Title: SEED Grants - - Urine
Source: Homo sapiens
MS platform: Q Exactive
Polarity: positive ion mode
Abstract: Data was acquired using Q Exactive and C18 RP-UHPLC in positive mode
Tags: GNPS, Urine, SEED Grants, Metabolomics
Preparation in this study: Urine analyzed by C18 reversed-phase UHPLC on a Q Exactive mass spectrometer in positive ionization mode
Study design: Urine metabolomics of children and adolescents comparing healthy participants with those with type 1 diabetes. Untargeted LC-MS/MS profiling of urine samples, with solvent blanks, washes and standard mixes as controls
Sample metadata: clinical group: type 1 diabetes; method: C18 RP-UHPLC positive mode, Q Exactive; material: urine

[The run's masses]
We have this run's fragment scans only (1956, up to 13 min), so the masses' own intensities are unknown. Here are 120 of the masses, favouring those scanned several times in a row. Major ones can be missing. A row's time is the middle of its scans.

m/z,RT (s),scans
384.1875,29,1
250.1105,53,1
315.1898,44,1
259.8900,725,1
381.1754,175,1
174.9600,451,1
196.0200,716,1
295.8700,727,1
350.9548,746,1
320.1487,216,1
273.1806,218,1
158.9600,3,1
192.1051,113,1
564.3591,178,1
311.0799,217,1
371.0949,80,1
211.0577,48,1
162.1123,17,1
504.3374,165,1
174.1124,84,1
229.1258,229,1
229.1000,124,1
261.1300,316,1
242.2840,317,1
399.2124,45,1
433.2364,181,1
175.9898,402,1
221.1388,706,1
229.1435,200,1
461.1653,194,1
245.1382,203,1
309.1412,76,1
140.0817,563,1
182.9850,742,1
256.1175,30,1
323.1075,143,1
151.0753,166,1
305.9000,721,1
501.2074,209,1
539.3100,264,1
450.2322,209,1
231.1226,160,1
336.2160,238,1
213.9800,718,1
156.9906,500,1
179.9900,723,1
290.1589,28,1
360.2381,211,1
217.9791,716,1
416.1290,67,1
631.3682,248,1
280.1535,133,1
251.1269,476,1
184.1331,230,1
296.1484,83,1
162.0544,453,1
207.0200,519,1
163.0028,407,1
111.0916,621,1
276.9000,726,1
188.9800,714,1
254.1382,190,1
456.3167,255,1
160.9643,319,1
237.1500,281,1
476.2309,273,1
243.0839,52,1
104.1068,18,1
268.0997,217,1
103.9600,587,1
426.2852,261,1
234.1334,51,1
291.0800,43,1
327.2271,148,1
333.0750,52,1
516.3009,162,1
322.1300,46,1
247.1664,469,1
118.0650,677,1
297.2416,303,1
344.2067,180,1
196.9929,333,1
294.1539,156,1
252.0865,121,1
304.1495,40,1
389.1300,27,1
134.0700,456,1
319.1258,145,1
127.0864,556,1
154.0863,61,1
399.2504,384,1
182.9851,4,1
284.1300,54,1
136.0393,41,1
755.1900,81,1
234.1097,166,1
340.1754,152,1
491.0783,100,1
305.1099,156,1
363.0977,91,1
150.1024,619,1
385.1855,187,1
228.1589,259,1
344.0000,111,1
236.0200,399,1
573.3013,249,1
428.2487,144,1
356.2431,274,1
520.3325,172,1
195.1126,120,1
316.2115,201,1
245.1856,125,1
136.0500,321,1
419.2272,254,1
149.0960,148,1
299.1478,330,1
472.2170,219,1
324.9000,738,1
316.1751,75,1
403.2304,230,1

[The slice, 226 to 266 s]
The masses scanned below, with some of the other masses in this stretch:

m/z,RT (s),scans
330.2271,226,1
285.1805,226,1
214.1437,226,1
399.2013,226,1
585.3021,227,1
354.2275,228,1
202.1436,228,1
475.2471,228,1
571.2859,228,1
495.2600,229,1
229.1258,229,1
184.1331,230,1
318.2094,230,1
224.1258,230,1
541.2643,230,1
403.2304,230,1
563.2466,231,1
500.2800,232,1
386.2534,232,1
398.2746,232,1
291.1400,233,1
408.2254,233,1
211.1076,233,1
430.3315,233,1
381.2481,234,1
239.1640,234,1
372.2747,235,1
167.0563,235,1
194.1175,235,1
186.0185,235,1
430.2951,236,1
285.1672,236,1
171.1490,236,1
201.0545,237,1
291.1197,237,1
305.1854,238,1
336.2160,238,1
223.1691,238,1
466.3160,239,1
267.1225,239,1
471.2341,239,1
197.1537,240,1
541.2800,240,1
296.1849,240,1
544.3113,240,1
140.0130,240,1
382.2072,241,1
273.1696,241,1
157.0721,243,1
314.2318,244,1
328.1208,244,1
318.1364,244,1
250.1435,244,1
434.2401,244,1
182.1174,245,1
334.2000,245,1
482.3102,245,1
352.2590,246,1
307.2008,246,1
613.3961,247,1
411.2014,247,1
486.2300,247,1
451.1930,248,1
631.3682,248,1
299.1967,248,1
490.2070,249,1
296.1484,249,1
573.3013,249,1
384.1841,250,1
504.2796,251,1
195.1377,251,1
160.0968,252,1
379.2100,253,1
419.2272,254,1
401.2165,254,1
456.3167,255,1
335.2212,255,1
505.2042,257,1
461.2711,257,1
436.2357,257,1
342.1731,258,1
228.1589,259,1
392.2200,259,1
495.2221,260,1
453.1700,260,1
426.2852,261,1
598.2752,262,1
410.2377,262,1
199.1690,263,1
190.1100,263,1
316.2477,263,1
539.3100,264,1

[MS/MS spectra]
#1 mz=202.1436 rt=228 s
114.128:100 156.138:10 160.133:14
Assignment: Likely N-Acetylaminooctanoic acid, CCCCCCC(NC(C)=O)C(=O)O (C10H19NO3, [M+H]+). Estimated probability 0.73. Likely class: Carboxylic acids and derivatives.
Fragment ions: m/z 114.128 C7H16N+ (C3H4O3 lost); m/z 156.138 C9H18NO+ (CH2O2 lost); m/z 160.133 C8H18NO2+ (C2H2O lost)
Candidates for C10H19NO3 [M+H]+, with the chance of each: N-Acetylaminooctanoic acid, CCCCCCC(NC(C)=O)C(=O)O, p=0.73; none of these, p=0.27

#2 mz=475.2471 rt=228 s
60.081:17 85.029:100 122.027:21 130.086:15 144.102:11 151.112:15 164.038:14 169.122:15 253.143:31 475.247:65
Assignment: C22H39N2O7S+; most likely C22H38N2O7S as [M+H]+. No structure assigned. Estimated probability 0.79.
Fragment ions: m/z 60.081 C3H10N+; m/z 85.029 C4H5O2+; m/z 122.027 C3H8NO2S+; m/z 130.086 C6H12NO2+; m/z 144.102 C7H14NO2+; m/z 151.112 C10H15O+; m/z 164.038 C5H10NO3S+; m/z 169.122 C10H17O2+; m/z 253.143 C14H21O4+; m/z 475.247 precursor
Candidates for C22H38N2O7S [M+H]+, with the chance of each: CCCCCC=CC(CC(=O)OC(CC(=O)[O-])C[N+](C)(C)C)SCC(NC(C)=O)C(=O)O (in silico), p=0.15; none of these, p=0.85

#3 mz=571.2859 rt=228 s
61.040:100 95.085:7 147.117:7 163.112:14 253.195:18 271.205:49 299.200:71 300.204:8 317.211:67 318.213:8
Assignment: Low-mass fragments fit 163.112 C11H15O+, 147.117 C11H15+, 95.085 C7H11+. Formula candidates: C27H43N2O11+, score 0.47.

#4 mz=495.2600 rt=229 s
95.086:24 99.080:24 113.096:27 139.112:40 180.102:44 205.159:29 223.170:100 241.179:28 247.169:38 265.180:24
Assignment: Low-mass fragments fit 139.112 C9H15O+, 113.096 C7H13O+, 99.080 C6H11O+, 95.086 C7H11+. Formula candidates: C27H35N4O5+, score 0.24.

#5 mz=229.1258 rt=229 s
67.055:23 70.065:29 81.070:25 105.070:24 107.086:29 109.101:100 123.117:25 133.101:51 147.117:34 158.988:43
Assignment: Low-mass fragments fit 123.117 C9H15+, 109.101 C8H13+, 107.086 C8H11+, 81.070 C6H9+, 70.065 C4H8N+, 67.055 C5H7+. Possible markers: 70.065 (proline immonium).

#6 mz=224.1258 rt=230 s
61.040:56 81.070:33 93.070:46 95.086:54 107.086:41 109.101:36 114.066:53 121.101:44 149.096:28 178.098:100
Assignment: Comes out with scan 1, and together they fit one molecule, C10H19NO3, as [M+H]+ there and [M+Na]+ here. So this ion is probably C10H19NNaO3+.
Fragment ions: m/z 81.070 C6H9+ (C4H10NNaO3 lost); m/z 93.070 C7H9+; m/z 95.086 C7H11+ (C3H8NNaO3 lost); m/z 107.086 C8H11+; m/z 109.101 C8H13+ (C2H6NNaO3 lost); m/z 121.101 C9H13+; m/z 149.096 C10H13O+

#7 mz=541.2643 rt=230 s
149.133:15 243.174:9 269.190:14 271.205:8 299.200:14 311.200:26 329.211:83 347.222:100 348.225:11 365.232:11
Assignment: Tentatively CC12CCC(OC3OC(C(=O)O)C(O)C(O)C3O)CC1CCC1C2C(=O)CC2(C)C1CCC2(O)C(=O)CO or a related isomer (C27H40O11, [M+H]+). Estimated probability 0.52. Likely class: Steroids and steroid derivatives.
Fragment ions: m/z 149.133 C11H17+; m/z 243.174 C17H23O+; m/z 269.190 C19H25O+; m/z 271.205 C19H27O+; m/z 299.200 C20H27O2+; m/z 311.200 C21H27O2+; m/z 329.211 C21H29O3+; m/z 347.222 C21H31O4+ (C6H10O7 lost); m/z 365.232 C21H33O5+ (C6H8O6 lost)
Candidates for C27H40O11 [M+H]+, with the chance of each: CC12CCC(OC3OC(C(=O)O)C(O)C(O)C3O)CC1CCC1C2C(=O)CC2(C)C1CCC2(O)C(=O)CO, p=0.33; CC12CCC(O)CC1CCC1C2C(=O)CC2(C)C1CCC2(O)C(=O)COC1OC(C(=O)O)C(O)C(O)C1O, p=0.23; none of these, p=0.44

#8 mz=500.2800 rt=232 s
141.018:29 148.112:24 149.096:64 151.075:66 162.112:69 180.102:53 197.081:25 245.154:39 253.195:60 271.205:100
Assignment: Low-mass fragments fit 162.112 C7H16NO3+, 149.096 C10H13O+, 148.112 C10H14N+, 141.018 C6H5O4+.

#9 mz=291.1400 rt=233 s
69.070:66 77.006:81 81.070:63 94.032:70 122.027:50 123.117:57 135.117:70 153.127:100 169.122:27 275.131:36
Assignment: Low-mass fragments fit 153.127 C10H17O+, 135.117 C10H15+, 123.117 C9H15+, 81.070 C6H9+, 69.070 C5H9+.

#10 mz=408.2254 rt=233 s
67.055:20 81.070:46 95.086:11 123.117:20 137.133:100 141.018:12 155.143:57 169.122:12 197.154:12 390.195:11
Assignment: Low-mass fragments fit 169.122 C10H17O2+, 155.143 C10H19O+, 141.018 C6H5O4+, 137.133 C10H17+, 123.117 C9H15+, 95.086 C7H11+, 81.070 C6H9+, 67.055 C5H7+. Formula candidates: C22H31N3NaO3+, score 0.18.

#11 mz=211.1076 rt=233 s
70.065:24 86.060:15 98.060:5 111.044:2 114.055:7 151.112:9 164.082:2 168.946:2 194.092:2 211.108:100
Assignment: Tentatively Cyclic-Pro-hyp, O=C1C2CC(O)CN2C(=O)C2CCCN12 or a related isomer (C10H14N2O3, [M+H]+). Estimated probability 0.50. Likely class: Carboxylic acids and derivatives.
Fragment ions: m/z 70.065 C4H8N+ (C6H7NO3 lost); m/z 86.060 C4H8NO+ (C6H7NO2 lost); m/z 98.060 C5H8NO+ (C5H7NO2 lost); m/z 111.044 C6H7O2+ (C4H8N2O lost); m/z 114.055 C5H8NO2+ (C5H7NO lost); m/z 211.108 precursor
Candidates for C10H14N2O3 [M+H]+, with the chance of each: Cyclic-Pro-hyp, O=C1C2CC(O)CN2C(=O)C2CCCN12, p=0.43; none of these, p=0.57

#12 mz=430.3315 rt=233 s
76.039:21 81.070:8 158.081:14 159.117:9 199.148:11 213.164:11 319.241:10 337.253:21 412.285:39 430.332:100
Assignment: Tentative composition C27H44NO3+. Estimated probability 0.53.
Fragment ions: m/z 76.039 C2H6NO2+; m/z 81.070 C6H9+; m/z 158.081 C7H12NO3+; m/z 159.117 C12H15+; m/z 199.148 C15H19+; m/z 213.164 C16H21+; m/z 319.241 C24H31+; m/z 337.253 C24H33O+; m/z 430.332 precursor

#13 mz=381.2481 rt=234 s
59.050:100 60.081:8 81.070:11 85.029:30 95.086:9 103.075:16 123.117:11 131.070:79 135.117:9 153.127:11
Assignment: C18H37O8+; most likely C18H36O8 as [M+H]+. No structure assigned. Estimated probability 0.91. Likely class: Organooxygen compounds.
Fragment ions: m/z 59.050 C3H7O+; m/z 81.070 C6H9+; m/z 85.029 C4H5O2+; m/z 95.086 C7H11+; m/z 103.075 C5H11O2+; m/z 123.117 C9H15+; m/z 131.070 C6H11O3+; m/z 135.117 C10H15+; m/z 153.127 C10H17O+
Candidates for C18H36O8 [M+H]+, with the chance of each: CC(O)COC(C)COC(C)COC(C)COC(C)COC(C)C(=O)O (in silico), p=0.18; CC(O)COC(C)COC(C)COC(C)C(=O)OC(C)COC(C)CO, p=0.05; CC(O)COC(C)COC(C)COC(C)COC(C)COCCC(=O)O, p=0.03; none of these, p=0.74

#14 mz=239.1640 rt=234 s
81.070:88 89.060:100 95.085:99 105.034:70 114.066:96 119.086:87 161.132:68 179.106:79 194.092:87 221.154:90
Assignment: Mass differences fit H2O to 221.154. Low-mass fragments fit 161.132 C12H17+, 119.086 C9H11+, 95.085 C7H11+, 89.060 C4H9O2+, 81.070 C6H9+. Possible markers: 89.060 (polyethylene glycol unit).

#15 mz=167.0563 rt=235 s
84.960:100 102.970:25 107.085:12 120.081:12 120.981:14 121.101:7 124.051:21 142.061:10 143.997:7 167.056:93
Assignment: Tentative composition C6H7N4O2+. Much of the strong signal is not assigned to this ion.

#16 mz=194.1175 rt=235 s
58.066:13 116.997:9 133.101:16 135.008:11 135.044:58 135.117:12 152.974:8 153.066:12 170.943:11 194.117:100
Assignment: C11H16NO2+; most likely C11H15NO2 as [M+H]+. No structure assigned. Estimated probability 0.79.
Fragment ions: m/z 58.066 C3H8N+ (C8H8O2 lost); m/z 133.101 C10H13+ (CH3NO2 lost); m/z 135.044 C8H7O2+ (C3H9N lost); m/z 135.117 C10H15+ (CHNO2 lost); m/z 194.117 precursor

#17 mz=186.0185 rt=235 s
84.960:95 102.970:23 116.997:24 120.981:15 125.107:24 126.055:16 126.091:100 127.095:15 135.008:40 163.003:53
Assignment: Unknown.

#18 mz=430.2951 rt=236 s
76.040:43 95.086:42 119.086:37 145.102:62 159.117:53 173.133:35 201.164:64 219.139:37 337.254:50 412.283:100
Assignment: Ion formula C26H40NO4+; adduct and structure open. Estimated probability 1.00. Likely class: Steroids and steroid derivatives.
Fragment ions: m/z 76.040 C2H6NO2+; m/z 95.086 C7H11+; m/z 119.086 C9H11+; m/z 145.102 C11H13+; m/z 159.117 C12H15+; m/z 173.133 C13H17+; m/z 201.164 C15H21+; m/z 219.139 C14H19O2+; m/z 337.254 C24H33O+ (C2H7NO3 lost)

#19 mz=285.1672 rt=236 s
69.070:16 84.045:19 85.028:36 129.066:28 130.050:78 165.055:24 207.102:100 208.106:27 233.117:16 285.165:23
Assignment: Low-mass fragments fit 85.028 C4H5O2+, 84.045 C4H6NO+, 69.070 C5H9+. Possible markers: 84.045 (glutamate or glutamine fragment).

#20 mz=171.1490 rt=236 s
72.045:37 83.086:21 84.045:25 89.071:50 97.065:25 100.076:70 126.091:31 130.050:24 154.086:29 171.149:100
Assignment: C9H19N2O+; most likely C9H18N2O as [M+H]+. No structure assigned. Estimated probability 0.83.
Fragment ions: m/z 72.045 C3H6NO+ (C6H13N lost); m/z 83.086 C6H11+ (C3H8N2O lost); m/z 84.045 C4H6NO+ (C5H13N lost); m/z 89.071 C3H9N2O+ (C6H10 lost); m/z 97.065 C6H9O+ (C3H10N2 lost); m/z 100.076 C5H10NO+ (C4H9N lost); m/z 126.091 C7H12NO+ (C2H7N lost); m/z 171.149 precursor

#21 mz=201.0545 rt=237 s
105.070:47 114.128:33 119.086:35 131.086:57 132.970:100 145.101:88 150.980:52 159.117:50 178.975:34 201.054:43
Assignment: Tentative composition C12H9O3+. Much of the strong signal is not assigned to this ion.

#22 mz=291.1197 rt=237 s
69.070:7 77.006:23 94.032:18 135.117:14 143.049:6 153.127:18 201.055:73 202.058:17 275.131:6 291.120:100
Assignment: Tentative composition C14H20NaO5+. This ion alone may not settle the call.

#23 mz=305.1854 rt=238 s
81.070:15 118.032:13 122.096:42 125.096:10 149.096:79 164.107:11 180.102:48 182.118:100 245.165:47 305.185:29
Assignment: Tentative composition C17H25N2O3+. Estimated probability 0.63.
Fragment ions: m/z 81.070 C6H9+; m/z 122.096 C8H12N+ (C9H13NO3 lost); m/z 125.096 C8H13O+ (C9H12N2O2 lost); m/z 149.096 C10H13O+ (C7H12N2O2 lost); m/z 164.107 C10H14NO+ (C7H11NO2 lost); m/z 180.102 C10H14NO2+ (C7H11NO lost); m/z 182.118 C10H16NO2+ (C7H9NO lost); m/z 245.165 C15H21N2O+ (C2H4O2 lost); m/z 305.185 precursor

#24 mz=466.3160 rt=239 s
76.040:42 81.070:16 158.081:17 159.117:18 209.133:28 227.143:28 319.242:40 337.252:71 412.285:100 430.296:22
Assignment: glycocholic acid, C26H43NO6, [M+H]+, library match (level 2). SMILES CC(CCC(=O)NCC(=O)O)C1CCC2C3C(O)CC4CC(O)CCC4(C)C3CC(O)C12C. (Steroids and steroid derivatives).
Fragment ions: m/z 76.040 C2H6NO2+; m/z 81.070 C6H9+; m/z 158.081 C7H12NO3+ (piece *C(C)CCC(=O)NCC(=O)O); m/z 159.117 C12H15+; m/z 209.133 C16H17+; m/z 227.143 C16H19O+; m/z 319.242 C24H31+; m/z 337.252 C24H33O+; m/z 412.285 C26H38NO3+ (3 H2O lost); m/z 430.296 C26H40NO4+ (2 H2O lost)

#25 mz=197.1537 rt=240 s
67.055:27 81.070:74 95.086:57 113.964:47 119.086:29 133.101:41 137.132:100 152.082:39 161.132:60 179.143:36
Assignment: Precursor ion composition C12H21O2+; no structure assigned.
Fragment ions: m/z 67.055 C5H7+ (C7H14O2 lost); m/z 81.070 C6H9+ (C6H12O2 lost); m/z 95.086 C7H11+ (C5H10O2 lost); m/z 119.086 C9H11+; m/z 133.101 C10H13+; m/z 137.132 C10H17+ (C2H4O2 lost); m/z 161.132 C12H17+ (2 H2O lost); m/z 179.143 C12H19O+ (H2O lost)

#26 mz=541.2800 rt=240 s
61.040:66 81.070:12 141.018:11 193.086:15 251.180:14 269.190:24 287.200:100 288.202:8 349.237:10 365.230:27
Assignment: Low-mass fragments fit 141.018 C6H5O4+, 81.070 C6H9+.

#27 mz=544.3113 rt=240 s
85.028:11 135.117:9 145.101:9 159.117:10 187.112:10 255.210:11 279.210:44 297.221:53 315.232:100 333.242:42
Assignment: C27H46NO10+; most likely C27H42O10 as [M+NH4]+. No structure assigned. Estimated probability 0.93. Likely class: Steroids and steroid derivatives.
Fragment ions: m/z 85.028 C4H5O2+; m/z 135.117 C10H15+; m/z 145.101 C11H13+; m/z 159.117 C12H15+; m/z 187.112 C13H15O+; m/z 255.210 C19H27+; m/z 279.210 C21H27+; m/z 297.221 C21H29O+; m/z 315.232 C21H31O2+; m/z 333.242 C21H33O3+

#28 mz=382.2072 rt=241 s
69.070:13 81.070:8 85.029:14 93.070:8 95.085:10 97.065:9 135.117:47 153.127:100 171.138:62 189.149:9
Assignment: C16H32NO9+; most likely C16H28O9 as [M+NH4]+. No structure assigned. Estimated probability 0.98.
Fragment ions: m/z 69.070 C5H9+; m/z 81.070 C6H9+; m/z 85.029 C4H5O2+; m/z 93.070 C7H9+; m/z 95.085 C7H11+; m/z 97.065 C6H9O+; m/z 135.117 C10H15+; m/z 153.127 C10H17O+; m/z 171.138 C10H19O2+; m/z 189.149 C10H21O3+ (C6H11NO6 lost)

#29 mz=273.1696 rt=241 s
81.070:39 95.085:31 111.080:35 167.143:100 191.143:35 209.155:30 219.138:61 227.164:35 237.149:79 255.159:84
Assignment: C14H25O5+; most likely C14H24O5 as [M+H]+. No structure assigned. Estimated probability 0.95.
Fragment ions: m/z 81.070 C6H9+ (C8H16O5 lost); m/z 95.085 C7H11+ (C7H14O5 lost); m/z 111.080 C7H11O+ (C7H14O4 lost); m/z 167.143 C11H19O+ (C3H6O4 lost); m/z 191.143 C13H19O+; m/z 219.138 C14H19O2+ (3 H2O lost); m/z 227.164 C13H23O3+ (CH2O2 lost); m/z 237.149 C14H21O3+ (2 H2O lost); m/z 255.159 C14H23O4+ (H2O lost)
Candidates for C14H24O5 [M+H]+, with the chance of each: 3-oxotetradecanedioic acid, O=C(O)CCCCCCCCCCC(=O)CC(=O)O, p=0.12; none of these, p=0.88

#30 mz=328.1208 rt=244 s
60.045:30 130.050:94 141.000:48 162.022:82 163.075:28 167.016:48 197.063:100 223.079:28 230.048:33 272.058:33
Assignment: C15H22NO5S+; most likely C15H21NO5S as [M+H]+. No structure assigned. Estimated probability 0.99. Likely class: Carboxylic acids and derivatives.
Fragment ions: m/z 60.045 C2H6NO+; m/z 130.050 C5H8NO3+ (C10H14O2S lost); m/z 141.000 C6H5O2S+ (C9H17NO3 lost); m/z 162.022 C5H8NO3S+ (C10H14O2 lost); m/z 163.075 C10H11O2+ (C5H11NO3S lost); m/z 167.016 C8H7O2S+ (C7H15NO3 lost); m/z 197.063 C10H13O2S+ (C5H9NO3 lost); m/z 223.079 C12H15O2S+ (C3H7NO3 lost); m/z 230.048 C9H12NO4S+ (C6H10O lost); m/z 272.058 C11H14NO5S+ (C4H8 lost)
Candidates for C15H21NO5S [M+H]+, with the chance of each: CC(=O)NC(CSc1cc(O)c(C(C)(C)C)cc1O)C(=O)O (in silico), p=0.09; CC(=O)NC(CSc1c(O)ccc(O)c1C(C)(C)C)C(=O)O (in silico), p=0.03; none of these, p=0.88

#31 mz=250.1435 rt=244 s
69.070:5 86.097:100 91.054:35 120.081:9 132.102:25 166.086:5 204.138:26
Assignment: Ion formula C14H20NO3+; adduct and structure open. Estimated probability 1.00. Likely class: Carboxylic acids and derivatives.
Fragment ions: m/z 69.070 C5H9+ (C9H11NO3 lost); m/z 86.097 C5H12N+ (C9H8O3 lost); m/z 91.054 C7H7+ (C7H13NO3 lost); m/z 120.081 C8H10N+ (C6H10O3 lost); m/z 132.102 C6H14NO2+ (C8H6O lost); m/z 166.086 C9H12NO2+ (C5H8O lost); m/z 204.138 C13H18NO+ (CH2O2 lost)

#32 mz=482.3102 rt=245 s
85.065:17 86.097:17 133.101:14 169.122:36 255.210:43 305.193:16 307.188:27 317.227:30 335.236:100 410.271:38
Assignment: Tentative composition C26H44NO7+. Estimated probability 0.63.
Fragment ions: m/z 85.065 C5H9O+; m/z 86.097 C5H12N+; m/z 133.101 C10H13+; m/z 169.122 C10H17O2+; m/z 255.210 C19H27+; m/z 317.227 C24H29+; m/z 335.236 C24H31O+

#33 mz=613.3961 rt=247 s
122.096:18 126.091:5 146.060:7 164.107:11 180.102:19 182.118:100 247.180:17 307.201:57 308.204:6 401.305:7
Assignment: Possibly a dimer of the ion at 307.201. Low-mass fragments fit 164.107 C10H14NO+, 122.096 C8H12N+. Formula candidates: C34H53N4O6+, score 0.09.

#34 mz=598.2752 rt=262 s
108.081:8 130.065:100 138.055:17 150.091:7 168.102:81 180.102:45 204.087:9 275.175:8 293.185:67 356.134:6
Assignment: Low-mass fragments fit 150.091 C9H12NO+, 138.055 C7H8NO2+, 130.065 C9H8N+, 108.081 C7H10N+. Possible markers: 130.065 (indole methylene). Formula candidates: C31H40N3O9+, score 0.18.

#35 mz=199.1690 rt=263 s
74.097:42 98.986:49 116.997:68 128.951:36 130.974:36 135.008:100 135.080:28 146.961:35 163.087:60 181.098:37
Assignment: Unknown.

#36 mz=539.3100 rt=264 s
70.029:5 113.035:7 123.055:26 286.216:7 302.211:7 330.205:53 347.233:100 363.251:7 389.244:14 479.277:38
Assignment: Low-mass fragments fit 123.055 C6H7N2O+, 113.035 C4H5N2O2+, 70.029 C3H4NO+.

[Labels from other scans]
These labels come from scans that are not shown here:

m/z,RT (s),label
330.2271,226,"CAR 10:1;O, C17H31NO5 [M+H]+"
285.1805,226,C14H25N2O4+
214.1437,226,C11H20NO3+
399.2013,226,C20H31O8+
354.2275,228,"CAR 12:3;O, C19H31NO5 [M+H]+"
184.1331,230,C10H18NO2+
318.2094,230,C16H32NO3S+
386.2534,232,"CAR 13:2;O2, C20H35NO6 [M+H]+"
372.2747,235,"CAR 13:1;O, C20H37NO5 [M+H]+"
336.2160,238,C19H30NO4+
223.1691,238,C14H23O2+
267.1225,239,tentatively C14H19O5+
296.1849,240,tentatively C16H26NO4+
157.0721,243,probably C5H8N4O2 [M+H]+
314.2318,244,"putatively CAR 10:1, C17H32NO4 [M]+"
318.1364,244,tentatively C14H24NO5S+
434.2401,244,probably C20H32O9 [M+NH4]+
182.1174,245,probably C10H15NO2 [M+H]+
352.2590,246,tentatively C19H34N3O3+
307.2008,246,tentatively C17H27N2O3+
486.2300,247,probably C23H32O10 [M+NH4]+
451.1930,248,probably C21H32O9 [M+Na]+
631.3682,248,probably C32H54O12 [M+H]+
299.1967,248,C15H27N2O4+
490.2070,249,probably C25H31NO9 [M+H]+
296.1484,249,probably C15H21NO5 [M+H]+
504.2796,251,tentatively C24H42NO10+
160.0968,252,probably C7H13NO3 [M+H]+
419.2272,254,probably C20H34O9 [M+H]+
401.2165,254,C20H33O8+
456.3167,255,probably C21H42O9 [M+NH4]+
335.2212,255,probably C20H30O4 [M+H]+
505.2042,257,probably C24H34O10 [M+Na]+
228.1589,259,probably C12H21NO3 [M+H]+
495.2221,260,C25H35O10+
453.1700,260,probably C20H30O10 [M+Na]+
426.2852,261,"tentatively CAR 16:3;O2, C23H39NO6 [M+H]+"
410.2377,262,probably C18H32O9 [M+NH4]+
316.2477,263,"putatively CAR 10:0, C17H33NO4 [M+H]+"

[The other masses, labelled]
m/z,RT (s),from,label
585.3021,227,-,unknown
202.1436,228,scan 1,"likely N-Acetylaminooctanoic acid, C10H19NO3 [M+H]+"
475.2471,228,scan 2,probably C22H38N2O7S [M+H]+
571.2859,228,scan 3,unknown
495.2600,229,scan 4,unknown
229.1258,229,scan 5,unknown
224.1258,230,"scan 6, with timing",probably [M+Na]+ of the molecule that gives 202.1436 (likely N-Acetylaminooctanoic acid)
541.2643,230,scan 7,"tentatively CC12CCC(OC3OC(C(=O)O)C(O)C(O)C3O)CC1CCC1C2C(=O)CC2(C)C1CCC2(O)C(=O)CO or an isomer, C27H40O11 [M+H]+"
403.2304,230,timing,probably [M+Na]+ of the molecule that gives 381.2481 (C18H36O8)
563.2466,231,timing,probably [M+Na]+ of the molecule that gives 541.2643 (C27H40O11)
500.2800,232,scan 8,unknown
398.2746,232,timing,probably [M+NH4]+ of the molecule that gives 381.2481 (C18H36O8)
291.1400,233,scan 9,unknown
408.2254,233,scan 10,unknown
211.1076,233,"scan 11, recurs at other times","tentatively Cyclic-Pro-hyp or an isomer, C10H14N2O3 [M+H]+ (perhaps background, or a peak's tail)"
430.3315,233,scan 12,tentatively C27H44NO3+
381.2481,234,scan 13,probably C18H36O8 [M+H]+
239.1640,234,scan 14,unknown
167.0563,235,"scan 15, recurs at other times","tentatively C6H7N4O2+ (the spectrum may be mixed) (perhaps background, or a peak's tail)"
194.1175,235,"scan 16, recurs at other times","probably C11H15NO2 [M+H]+ (perhaps background, or a peak's tail)"
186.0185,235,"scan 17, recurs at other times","unknown (perhaps background, or a peak's tail)"
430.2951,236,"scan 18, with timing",probably [M+H-2H2O]+ of the molecule that gives 466.3160 (putatively glycocholic acid)
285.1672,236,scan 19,unknown
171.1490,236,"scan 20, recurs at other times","probably C9H18N2O [M+H]+ (perhaps background, or a peak's tail)"
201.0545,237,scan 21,tentatively C12H9O3+ (the spectrum may be mixed)
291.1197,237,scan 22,tentatively C14H20NaO5+
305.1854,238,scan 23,tentatively C17H25N2O3+
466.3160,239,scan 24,"putatively glycocholic acid, C26H43NO6 [M+H]+"
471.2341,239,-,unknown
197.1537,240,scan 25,C12H21O2+
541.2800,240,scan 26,unknown
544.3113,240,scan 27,probably C27H42O10 [M+NH4]+
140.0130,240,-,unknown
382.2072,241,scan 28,probably C16H28O9 [M+NH4]+
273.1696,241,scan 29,probably C14H24O5 [M+H]+
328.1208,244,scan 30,probably C15H21NO5S [M+H]+
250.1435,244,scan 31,C14H20NO3+
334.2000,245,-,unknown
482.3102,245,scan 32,tentatively C26H44NO7+
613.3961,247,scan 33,unknown
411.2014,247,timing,probably [M+H-H2O]+ of the molecule that gives 451.1930 (C21H32O9)
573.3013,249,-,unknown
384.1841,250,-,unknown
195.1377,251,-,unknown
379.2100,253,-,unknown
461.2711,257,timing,probably [M+Na]+ of the molecule that gives 456.3167 (C21H42O9)
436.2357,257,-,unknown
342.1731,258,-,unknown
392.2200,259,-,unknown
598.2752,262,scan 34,unknown
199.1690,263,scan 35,unknown
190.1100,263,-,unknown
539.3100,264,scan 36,unknown

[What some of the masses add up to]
- At 228 s, 2 masses probably come from one molecule, likely N-Acetylaminooctanoic acid (C10H19NO3): 202.1436 [M+H]+ and 224.1258 [M+Na]+.
- At 230 s, 2 masses probably come from one molecule, tentatively CC12CCC(OC3OC(C(=O)O)C(O)C(O)C3O)CC1CCC1C2C(=O)CC2(C)C1CCC2(O)C(=O)CO or an isomer (C27H40O11): 541.2643 [M+H]+ and 563.2466 [M+Na]+.
- At 234 s, 3 masses probably come from one molecule, C18H36O8: 381.2481 [M+H]+, 403.2304 [M+Na]+ and 398.2746 [M+NH4]+.
- At 239 s, 2 masses probably come from one molecule, putatively glycocholic acid (C26H43NO6): 466.3160 [M+H]+ and 430.2951 [M+H-2H2O]+.
- At 248 s, 2 masses probably come from one molecule, C21H32O9: 451.1930 [M+Na]+ and 411.2014 [M+H-H2O]+.
- At 255 s, 2 masses probably come from one molecule, C21H42O9: 456.3167 [M+NH4]+ and 461.2711 [M+Na]+.